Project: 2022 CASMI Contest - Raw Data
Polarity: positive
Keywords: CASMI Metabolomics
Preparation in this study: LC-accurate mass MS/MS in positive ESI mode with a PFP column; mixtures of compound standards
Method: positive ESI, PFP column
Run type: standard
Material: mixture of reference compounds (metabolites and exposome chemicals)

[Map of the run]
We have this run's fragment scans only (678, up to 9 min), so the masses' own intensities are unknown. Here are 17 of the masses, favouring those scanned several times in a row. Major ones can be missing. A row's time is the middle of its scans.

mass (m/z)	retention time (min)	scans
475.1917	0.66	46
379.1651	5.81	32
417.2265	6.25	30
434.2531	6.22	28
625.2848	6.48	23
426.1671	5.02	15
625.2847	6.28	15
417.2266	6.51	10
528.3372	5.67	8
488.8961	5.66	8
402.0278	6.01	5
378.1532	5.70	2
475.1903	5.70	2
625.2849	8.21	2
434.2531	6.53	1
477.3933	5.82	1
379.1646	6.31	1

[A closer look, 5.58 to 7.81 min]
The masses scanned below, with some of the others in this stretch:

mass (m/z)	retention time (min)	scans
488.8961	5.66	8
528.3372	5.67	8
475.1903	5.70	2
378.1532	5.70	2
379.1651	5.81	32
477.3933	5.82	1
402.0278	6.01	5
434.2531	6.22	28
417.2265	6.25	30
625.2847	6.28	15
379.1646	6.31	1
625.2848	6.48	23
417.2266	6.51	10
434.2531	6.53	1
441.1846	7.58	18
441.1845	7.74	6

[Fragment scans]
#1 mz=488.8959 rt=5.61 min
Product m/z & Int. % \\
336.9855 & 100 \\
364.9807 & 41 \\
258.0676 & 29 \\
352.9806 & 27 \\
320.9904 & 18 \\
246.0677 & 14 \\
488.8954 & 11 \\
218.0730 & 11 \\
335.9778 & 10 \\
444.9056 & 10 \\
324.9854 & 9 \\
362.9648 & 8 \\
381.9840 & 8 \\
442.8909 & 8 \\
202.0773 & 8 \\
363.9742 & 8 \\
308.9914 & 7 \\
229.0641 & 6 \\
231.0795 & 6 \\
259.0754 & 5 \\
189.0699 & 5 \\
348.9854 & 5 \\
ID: [M+H]+ of C20H10Br2O5; a weak lead is 4',5'-Dibromofluorescein, O=C1OC2(c3ccccc31)c1ccc(O)c(Br)c1Oc1c2ccc(O)c1Br or something close to it. Confidence 0.66. Likely class: Benzopyrans.
Possible structures for C20H10Br2O5 [M+H]+ (probability): 4',5'-Dibromofluorescein, O=C1OC2(c3ccccc31)c1ccc(O)c(Br)c1Oc1c2ccc(O)c1Br (26%); O=C(O)c1ccccc1-c1c2ccc(=O)c(Br)c-2oc2c(Br)c(O)ccc12 (12%); O=C1OC2(c3ccc(O)cc3Oc3c2cc(Br)c(O)c3Br)c2ccccc21 (12%); O=C1OC2(c3cc(Br)c(O)cc3Oc3c2ccc(O)c3Br)c2ccccc21 (6%); O=C1OC2(c3ccc(O)cc3Oc3cc(O)c(Br)c(Br)c32)c2ccccc21 (6%); not listed (38%)
Annotated peaks: 189.0699 = C15H9+; 218.0730 = C16H10O+•; 229.0641 = C17H9O+; 231.0795 = C17H11O+; 246.0677 = C17H10O2+•; 258.0676 = C18H10O2+•; 259.0754 = C18H11O2+; 308.9914 = C17H10BrO+ (loss of C3HBrO4); 320.9904 = C18H10BrO+ (loss of C2HBrO4); 324.9854 = C17H10BrO2+ (loss of C3HBrO3); 335.9778 = C18H9BrO2+•; 336.9855 = C18H10BrO2+ (loss of C2HBrO3); 348.9854 = C19H10BrO2+ (loss of CHBrO3); 352.9806 = C18H10BrO3+ (loss of C2HBrO2); 364.9807 = C19H10BrO3+ (loss of CHBrO2); 442.8909 = C19H9Br2O3+ (loss of CH2O2); 444.9056 = C19H11Br2O3+ (loss of CO2); 488.8954 = precursor

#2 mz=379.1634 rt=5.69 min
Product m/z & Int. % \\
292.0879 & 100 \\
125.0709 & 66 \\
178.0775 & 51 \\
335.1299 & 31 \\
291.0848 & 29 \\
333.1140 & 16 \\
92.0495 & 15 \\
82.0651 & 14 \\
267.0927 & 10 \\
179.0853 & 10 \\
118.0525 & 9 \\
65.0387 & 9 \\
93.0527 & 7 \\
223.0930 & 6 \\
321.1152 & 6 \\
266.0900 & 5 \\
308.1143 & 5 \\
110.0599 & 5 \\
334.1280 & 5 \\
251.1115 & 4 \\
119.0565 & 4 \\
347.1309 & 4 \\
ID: Likely Ambrisentan, COC(c1ccccc1)(c1ccccc1)C(Oc1nc(C)cc(C)n1)C(=O)O (C22H22N2O4, [M+H]+). Confidence 0.77. Likely class: Benzene and substituted derivatives.
Possible structures for C22H22N2O4 [M+H]+ (probability): Ambrisentan, COC(c1ccccc1)(c1ccccc1)C(Oc1nc(C)cc(C)n1)C(=O)O (77%); not listed (23%)
Annotated peaks: 65.0387 = C5H5+; 82.0651 = C5H8N+; 92.0495 = C6H6N+; 110.0599 = C6H8NO+; 125.0709 = C6H9N2O+; 178.0775 = C14H10+•; 179.0853 = C14H11+; 292.0879 = C22H12O+•

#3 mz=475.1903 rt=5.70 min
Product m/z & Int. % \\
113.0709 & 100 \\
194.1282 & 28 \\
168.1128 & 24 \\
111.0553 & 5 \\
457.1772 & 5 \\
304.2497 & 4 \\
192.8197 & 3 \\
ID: Small ions: 168.1128 C8H14N3O+, 113.0709 C5H9N2O+, 111.0553 C5H7N2O+. Ranked ion formulas (unconfirmed): C25H27N6O2S+, score 0.23; C19H28N6NaO7+, score 0.20. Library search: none.

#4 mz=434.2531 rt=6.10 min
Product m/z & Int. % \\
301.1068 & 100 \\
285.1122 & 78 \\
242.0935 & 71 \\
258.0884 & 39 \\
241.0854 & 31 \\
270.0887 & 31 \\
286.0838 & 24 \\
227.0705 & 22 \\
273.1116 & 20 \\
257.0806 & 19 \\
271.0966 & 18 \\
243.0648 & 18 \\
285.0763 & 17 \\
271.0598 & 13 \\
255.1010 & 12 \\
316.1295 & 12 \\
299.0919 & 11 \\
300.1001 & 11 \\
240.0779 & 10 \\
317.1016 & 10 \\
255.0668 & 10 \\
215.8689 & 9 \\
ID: schisandrin A, COc1cc2c(c(OC)c1OC)-c1c(cc(OC)c(OC)c1OC)CC(C)C(C)C2; C24H32O6, [M+NH4]+. No standard was run. Much of the strong signal is not assigned to this ion.

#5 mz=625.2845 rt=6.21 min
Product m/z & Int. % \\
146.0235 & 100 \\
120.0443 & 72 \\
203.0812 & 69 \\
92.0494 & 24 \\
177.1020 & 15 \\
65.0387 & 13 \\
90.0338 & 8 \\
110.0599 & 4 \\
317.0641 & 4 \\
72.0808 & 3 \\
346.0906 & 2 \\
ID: Likely CN(C)CCN(C)C(=O)c1ccc(NC(=O)Nc2ccc(-c3nc(N4CCOCC4)c4ccn(CC(F)(F)F)c4n3)cc2)cc1 (C31H35F3N8O3, [M+H]+). Confidence 0.77. Likely class: Benzene and substituted derivatives.
Possible structures for C31H35F3N8O3 [M+H]+ (probability): CN(C)CCN(C)C(=O)c1ccc(NC(=O)Nc2ccc(-c3nc(N4CCOCC4)c4ccn(CC(F)(F)F)c4n3)cc2)cc1 (77%); not listed (23%)
Annotated peaks: 65.0387 = C5H5+; 90.0338 = C6H4N+; 92.0494 = C6H6N+; 110.0599 = C6H8NO+; 120.0443 = C7H6NO+; 177.1020 = C10H13N2O+

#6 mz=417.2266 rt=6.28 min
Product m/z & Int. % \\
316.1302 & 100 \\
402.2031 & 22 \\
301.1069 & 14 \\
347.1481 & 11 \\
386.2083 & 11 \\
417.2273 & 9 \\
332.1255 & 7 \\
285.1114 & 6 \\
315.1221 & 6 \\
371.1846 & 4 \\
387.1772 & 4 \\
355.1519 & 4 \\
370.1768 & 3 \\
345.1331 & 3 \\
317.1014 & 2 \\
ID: Comes out with scan 4, and the two masses fit one molecule, C24H32O6, as [M+NH4]+ there and [M+H]+ here. Putatively schisandrin A (C24H32O6, [M+H]+): COc1cc2c(c(OC)c1OC)-c1c(cc(OC)c(OC)c1OC)CC(C)C(C)C2. Compound class: Phenylpropanoids and polyketides > Tannins.
Annotated peaks: 285.1114 = C17H17O4+ (loss of C7H16O2); 301.1069 = C17H17O5+ (loss of C7H16O); 315.1221 = C18H19O5+ (loss of C6H14O); 316.1302 = C18H20O5+•; 317.1014 = C17H17O6+ (loss of C7H16); 345.1331 = C19H21O6+ (loss of C5H12); 347.1481 = C19H23O6+ (loss of C5H10); 371.1846 = C22H27O5+ (loss of C2H6O); 386.2083 = C23H30O5+•; 402.2031 = C23H30O6+•; 417.2273 = precursor

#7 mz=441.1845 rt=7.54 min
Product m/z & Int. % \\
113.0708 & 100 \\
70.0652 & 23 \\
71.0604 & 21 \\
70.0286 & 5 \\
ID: [M+H]+, C24H26ClFN4O, O=C1NCCN1CCN1CCC(c2cn(-c3ccc(F)cc3)c3ccc(Cl)cc23)CC1, Sertindole [level 2]. Belongs to Organoheterocyclic compounds > Pyrroles.
Annotated peaks: 70.0286 = C3H4NO+; 70.0652 = C4H8N+; 71.0604 = C3H7N2+; 113.0708 = C5H9N2O+

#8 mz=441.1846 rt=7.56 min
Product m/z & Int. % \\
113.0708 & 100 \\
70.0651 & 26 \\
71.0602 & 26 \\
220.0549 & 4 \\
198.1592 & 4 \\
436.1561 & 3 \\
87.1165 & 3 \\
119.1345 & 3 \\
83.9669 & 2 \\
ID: Sertindole, O=C1NCCN1CCN1CCC(c2cn(-c3ccc(F)cc3)c3ccc(Cl)cc23)CC1; C24H26ClFN4O, [M+H]+. No standard was run. Confidence 0.95. Likely class: Pyrroles.
Possible structures for C24H26ClFN4O [M+H]+ (probability): Sertindole, O=C1NCCN1CCN1CCC(c2cn(-c3ccc(F)cc3)c3ccc(Cl)cc23)CC1 (95%); not listed (5%)
Annotated peaks: 70.0651 = C4H8N+; 71.0602 = C3H7N2+; 113.0708 = C5H9N2O+; 220.0549 = C15H7FN+

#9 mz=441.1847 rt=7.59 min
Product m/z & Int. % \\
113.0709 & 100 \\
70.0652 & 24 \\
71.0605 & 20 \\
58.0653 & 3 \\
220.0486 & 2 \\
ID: Sertindole, C24H26ClFN4O, [M+H]+, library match (level 2). SMILES O=C1NCCN1CCN1CCC(c2cn(-c3ccc(F)cc3)c3ccc(Cl)cc23)CC1. Belongs to Organoheterocyclic compounds > Pyrroles.
Annotated peaks: 58.0653 = C3H8N+; 70.0652 = C4H8N+; 71.0605 = C3H7N2+; 113.0709 = C5H9N2O+

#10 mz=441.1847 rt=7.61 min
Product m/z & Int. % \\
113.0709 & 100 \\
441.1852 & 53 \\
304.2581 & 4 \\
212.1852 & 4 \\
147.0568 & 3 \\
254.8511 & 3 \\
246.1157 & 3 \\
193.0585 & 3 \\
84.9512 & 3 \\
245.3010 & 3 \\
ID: Sertindole, O=C1NCCN1CCN1CCC(c2cn(-c3ccc(F)cc3)c3ccc(Cl)cc23)CC1; C24H26ClFN4O, [M+H]+. No standard was run. Confidence 0.92. Likely class: Pyrroles.
Possible structures for C24H26ClFN4O [M+H]+ (probability): Sertindole, O=C1NCCN1CCN1CCC(c2cn(-c3ccc(F)cc3)c3ccc(Cl)cc23)CC1 (92%); not listed (8%)
Annotated peaks: 113.0709 = C5H9N2O+; 441.1852 = precursor

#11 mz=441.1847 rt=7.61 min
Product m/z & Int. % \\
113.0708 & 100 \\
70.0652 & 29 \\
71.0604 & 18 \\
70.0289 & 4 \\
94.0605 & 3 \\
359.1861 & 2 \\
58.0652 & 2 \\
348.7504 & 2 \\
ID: Putatively Sertindole (C24H26ClFN4O, [M+H]+): O=C1NCCN1CCN1CCC(c2cn(-c3ccc(F)cc3)c3ccc(Cl)cc23)CC1. (Organoheterocyclic compounds > Pyrroles).
Annotated peaks: 58.0652 = C3H8N+; 70.0289 = C3H4NO+; 70.0652 = C4H8N+; 71.0604 = C3H7N2+; 113.0708 = C5H9N2O+

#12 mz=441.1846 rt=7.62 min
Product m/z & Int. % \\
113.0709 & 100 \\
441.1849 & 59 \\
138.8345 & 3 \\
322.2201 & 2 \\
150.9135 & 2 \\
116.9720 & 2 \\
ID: Sertindole, O=C1NCCN1CCN1CCC(c2cn(-c3ccc(F)cc3)c3ccc(Cl)cc23)CC1; C24H26ClFN4O, [M+H]+. No standard was run. Confidence 0.90.
Possible structures for C24H26ClFN4O [M+H]+ (probability): Sertindole, O=C1NCCN1CCN1CCC(c2cn(-c3ccc(F)cc3)c3ccc(Cl)cc23)CC1 (90%); not listed (10%)
Annotated peaks: 113.0709 = C5H9N2O+; 441.1849 = precursor

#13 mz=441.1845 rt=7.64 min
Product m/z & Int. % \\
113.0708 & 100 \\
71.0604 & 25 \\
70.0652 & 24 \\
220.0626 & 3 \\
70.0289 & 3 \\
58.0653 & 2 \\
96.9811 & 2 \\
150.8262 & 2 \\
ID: Neutral formula C24H26ClFN4O ([M+H]+); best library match Sertindole, SMILES C1CN(CCN2CCC(c3cn(-c4ccc(F)cc4)c4ccc(Cl)cc34)CC2)C(=O)N1. Belongs to Organoheterocyclic compounds > Pyrroles.
Annotated peaks: 58.0653 = C3H8N+; 70.0289 = C3H4NO+; 70.0652 = C4H8N+; 71.0604 = C3H7N2+; 113.0708 = C5H9N2O+

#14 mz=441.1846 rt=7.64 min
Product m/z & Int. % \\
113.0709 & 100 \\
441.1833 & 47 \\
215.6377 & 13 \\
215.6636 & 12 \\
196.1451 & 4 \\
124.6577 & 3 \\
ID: [M+H]+ of C24H26ClFN4O; best candidate, uncertain: Sertindole, O=C1NCCN1CCN1CCC(c2cn(-c3ccc(F)cc3)c3ccc(Cl)cc23)CC1. Confidence 0.64. Likely class: Pyrroles.
Possible structures for C24H26ClFN4O [M+H]+ (probability): Sertindole, O=C1NCCN1CCN1CCC(c2cn(-c3ccc(F)cc3)c3ccc(Cl)cc23)CC1 (64%); not listed (36%)
Annotated peaks: 113.0709 = C5H9N2O+; 196.1451 = C10H18N3O+; 441.1833 = precursor

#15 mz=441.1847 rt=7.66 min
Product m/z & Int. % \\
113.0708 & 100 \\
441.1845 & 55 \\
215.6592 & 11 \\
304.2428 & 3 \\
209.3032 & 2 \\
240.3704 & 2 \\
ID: [M+H]+ of C24H26ClFN4O; best candidate, uncertain: Sertindole, O=C1NCCN1CCN1CCC(c2cn(-c3ccc(F)cc3)c3ccc(Cl)cc23)CC1. Confidence 0.64. Likely class: Pyrroles.
Possible structures for C24H26ClFN4O [M+H]+ (probability): Sertindole, O=C1NCCN1CCN1CCC(c2cn(-c3ccc(F)cc3)c3ccc(Cl)cc23)CC1 (64%); not listed (36%)
Annotated peaks: 113.0708 = C5H9N2O+; 441.1845 = precursor

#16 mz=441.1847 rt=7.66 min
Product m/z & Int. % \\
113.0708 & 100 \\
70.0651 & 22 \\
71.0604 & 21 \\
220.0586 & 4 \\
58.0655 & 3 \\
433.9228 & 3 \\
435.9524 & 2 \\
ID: Sertindole, O=C1NCCN1CCN1CCC(c2cn(-c3ccc(F)cc3)c3ccc(Cl)cc23)CC1; C24H26ClFN4O, [M+H]+. No standard was run. Confidence 0.96. Likely class: Pyrroles.
Possible structures for C24H26ClFN4O [M+H]+ (probability): Sertindole, O=C1NCCN1CCN1CCC(c2cn(-c3ccc(F)cc3)c3ccc(Cl)cc23)CC1 (96%); not listed (4%)
Annotated peaks: 70.0651 = C4H8N+; 71.0604 = C3H7N2+; 113.0708 = C5H9N2O+

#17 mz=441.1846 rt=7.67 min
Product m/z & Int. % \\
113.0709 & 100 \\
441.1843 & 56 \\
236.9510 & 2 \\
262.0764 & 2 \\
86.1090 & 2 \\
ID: Sertindole, O=C1NCCN1CCN1CCC(c2cn(-c3ccc(F)cc3)c3ccc(Cl)cc23)CC1; C24H26ClFN4O, [M+H]+. No standard was run. Confidence 0.90.
Possible structures for C24H26ClFN4O [M+H]+ (probability): Sertindole, O=C1NCCN1CCN1CCC(c2cn(-c3ccc(F)cc3)c3ccc(Cl)cc23)CC1 (90%); not listed (10%)
Annotated peaks: 113.0709 = C5H9N2O+; 441.1843 = precursor

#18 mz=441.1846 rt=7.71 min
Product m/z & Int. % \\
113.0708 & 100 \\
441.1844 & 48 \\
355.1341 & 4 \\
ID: Sertindole, O=C1NCCN1CCN1CCC(c2cn(-c3ccc(F)cc3)c3ccc(Cl)cc23)CC1; C24H26ClFN4O, [M+H]+. No standard was run. Confidence 0.90.
Possible structures for C24H26ClFN4O [M+H]+ (probability): Sertindole, O=C1NCCN1CCN1CCC(c2cn(-c3ccc(F)cc3)c3ccc(Cl)cc23)CC1 (90%); not listed (10%)
Annotated peaks: 113.0708 = C5H9N2O+; 441.1844 = precursor

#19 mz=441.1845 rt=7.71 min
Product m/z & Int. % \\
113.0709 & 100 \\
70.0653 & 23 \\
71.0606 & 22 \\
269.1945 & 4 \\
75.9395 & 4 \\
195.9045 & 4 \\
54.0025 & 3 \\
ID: Sertindole, O=C1NCCN1CCN1CCC(c2cn(-c3ccc(F)cc3)c3ccc(Cl)cc23)CC1; C24H26ClFN4O, [M+H]+. No standard was run. Confidence 0.95. Likely class: Pyrroles.
Possible structures for C24H26ClFN4O [M+H]+ (probability): Sertindole, O=C1NCCN1CCN1CCC(c2cn(-c3ccc(F)cc3)c3ccc(Cl)cc23)CC1 (95%); not listed (5%)
Annotated peaks: 70.0653 = C4H8N+; 71.0606 = C3H7N2+; 113.0709 = C5H9N2O+

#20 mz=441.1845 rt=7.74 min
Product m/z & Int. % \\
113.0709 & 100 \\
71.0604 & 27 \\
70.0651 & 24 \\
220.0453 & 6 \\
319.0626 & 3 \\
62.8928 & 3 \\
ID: Sertindole, O=C1NCCN1CCN1CCC(c2cn(-c3ccc(F)cc3)c3ccc(Cl)cc23)CC1; C24H26ClFN4O, [M+H]+. No standard was run. Confidence 0.96. Likely class: Pyrroles.
Possible structures for C24H26ClFN4O [M+H]+ (probability): Sertindole, O=C1NCCN1CCN1CCC(c2cn(-c3ccc(F)cc3)c3ccc(Cl)cc23)CC1 (96%); not listed (4%)
Annotated peaks: 70.0651 = C4H8N+; 71.0604 = C3H7N2+; 113.0709 = C5H9N2O+

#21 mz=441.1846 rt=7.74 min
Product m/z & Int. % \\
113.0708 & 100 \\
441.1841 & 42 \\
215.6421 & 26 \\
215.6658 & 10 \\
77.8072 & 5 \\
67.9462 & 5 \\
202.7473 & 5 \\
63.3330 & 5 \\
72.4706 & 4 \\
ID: Likely Sertindole, O=C1NCCN1CCN1CCC(c2cn(-c3ccc(F)cc3)c3ccc(Cl)cc23)CC1 (C24H26ClFN4O, [M+H]+). Confidence 0.83.
Possible structures for C24H26ClFN4O [M+H]+ (probability): Sertindole, O=C1NCCN1CCN1CCC(c2cn(-c3ccc(F)cc3)c3ccc(Cl)cc23)CC1 (83%); not listed (17%)
Annotated peaks: 113.0708 = C5H9N2O+; 441.1841 = precursor

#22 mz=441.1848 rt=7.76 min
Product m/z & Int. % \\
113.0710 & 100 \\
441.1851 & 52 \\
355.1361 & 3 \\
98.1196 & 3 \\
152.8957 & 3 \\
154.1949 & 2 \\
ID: Sertindole, O=C1NCCN1CCN1CCC(c2cn(-c3ccc(F)cc3)c3ccc(Cl)cc23)CC1; C24H26ClFN4O, [M+H]+. No standard was run. Confidence 0.90.
Possible structures for C24H26ClFN4O [M+H]+ (probability): Sertindole, O=C1NCCN1CCN1CCC(c2cn(-c3ccc(F)cc3)c3ccc(Cl)cc23)CC1 (90%); not listed (10%)
Annotated peaks: 113.0710 = C5H9N2O+; 441.1851 = precursor

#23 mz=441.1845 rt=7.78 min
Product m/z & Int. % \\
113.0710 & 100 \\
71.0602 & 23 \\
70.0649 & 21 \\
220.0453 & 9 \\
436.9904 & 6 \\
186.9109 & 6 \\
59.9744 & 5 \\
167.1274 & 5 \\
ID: Sertindole, O=C1NCCN1CCN1CCC(c2cn(-c3ccc(F)cc3)c3ccc(Cl)cc23)CC1; C24H26ClFN4O, [M+H]+. No standard was run. Confidence 0.94. Likely class: Pyrroles.
Possible structures for C24H26ClFN4O [M+H]+ (probability): Sertindole, O=C1NCCN1CCN1CCC(c2cn(-c3ccc(F)cc3)c3ccc(Cl)cc23)CC1 (94%); not listed (6%)
Annotated peaks: 70.0649 = C4H8N+; 71.0602 = C3H7N2+; 113.0710 = C5H9N2O+

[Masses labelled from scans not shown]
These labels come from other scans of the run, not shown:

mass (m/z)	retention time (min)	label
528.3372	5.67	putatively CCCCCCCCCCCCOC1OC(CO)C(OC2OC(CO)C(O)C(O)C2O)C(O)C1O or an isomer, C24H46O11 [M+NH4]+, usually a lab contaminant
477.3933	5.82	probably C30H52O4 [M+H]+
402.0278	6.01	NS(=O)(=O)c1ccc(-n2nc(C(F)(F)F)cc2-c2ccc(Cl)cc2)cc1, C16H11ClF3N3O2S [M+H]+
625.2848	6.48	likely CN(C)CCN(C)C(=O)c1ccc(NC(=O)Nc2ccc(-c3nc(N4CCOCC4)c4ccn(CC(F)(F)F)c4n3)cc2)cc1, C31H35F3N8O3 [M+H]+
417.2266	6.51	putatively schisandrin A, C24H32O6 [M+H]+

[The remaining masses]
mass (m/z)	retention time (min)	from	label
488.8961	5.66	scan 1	tentatively 4',5'-Dibromofluorescein or an isomer, C20H10Br2O5 [M+H]+, usually a lab contaminant
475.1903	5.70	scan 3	no label
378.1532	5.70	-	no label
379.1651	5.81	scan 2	likely Ambrisentan, C22H22N2O4 [M+H]+
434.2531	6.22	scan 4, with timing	probably [M+NH4]+ of the molecule that gives 417.2265 (putatively schisandrin A)
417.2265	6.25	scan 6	putatively schisandrin A, C24H32O6 [M+H]+
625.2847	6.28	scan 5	likely CN(C)CCN(C)C(=O)c1ccc(NC(=O)Nc2ccc(-c3nc(N4CCOCC4)c4ccn(CC(F)(F)F)c4n3)cc2)cc1, C31H35F3N8O3 [M+H]+
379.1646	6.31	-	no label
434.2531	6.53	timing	probably [M+NH4]+ of the molecule that gives 417.2266 (putatively schisandrin A)
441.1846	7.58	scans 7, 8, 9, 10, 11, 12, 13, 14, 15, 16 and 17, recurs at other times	putatively Sertindole, C24H26ClFN4O [M+H]+ (perhaps background, or a peak's tail)
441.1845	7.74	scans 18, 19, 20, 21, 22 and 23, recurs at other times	Sertindole, C24H26ClFN4O [M+H]+ (perhaps background, or a peak's tail)

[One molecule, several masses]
- At 6.25 min, 2 masses probably come from one molecule, putatively schisandrin A (C24H32O6): 417.2265 [M+H]+ and 434.2531 [M+NH4]+.
- At 6.51 min, 2 masses probably come from one molecule, putatively schisandrin A (C24H32O6): 417.2266 [M+H]+ and 434.2531 [M+NH4]+.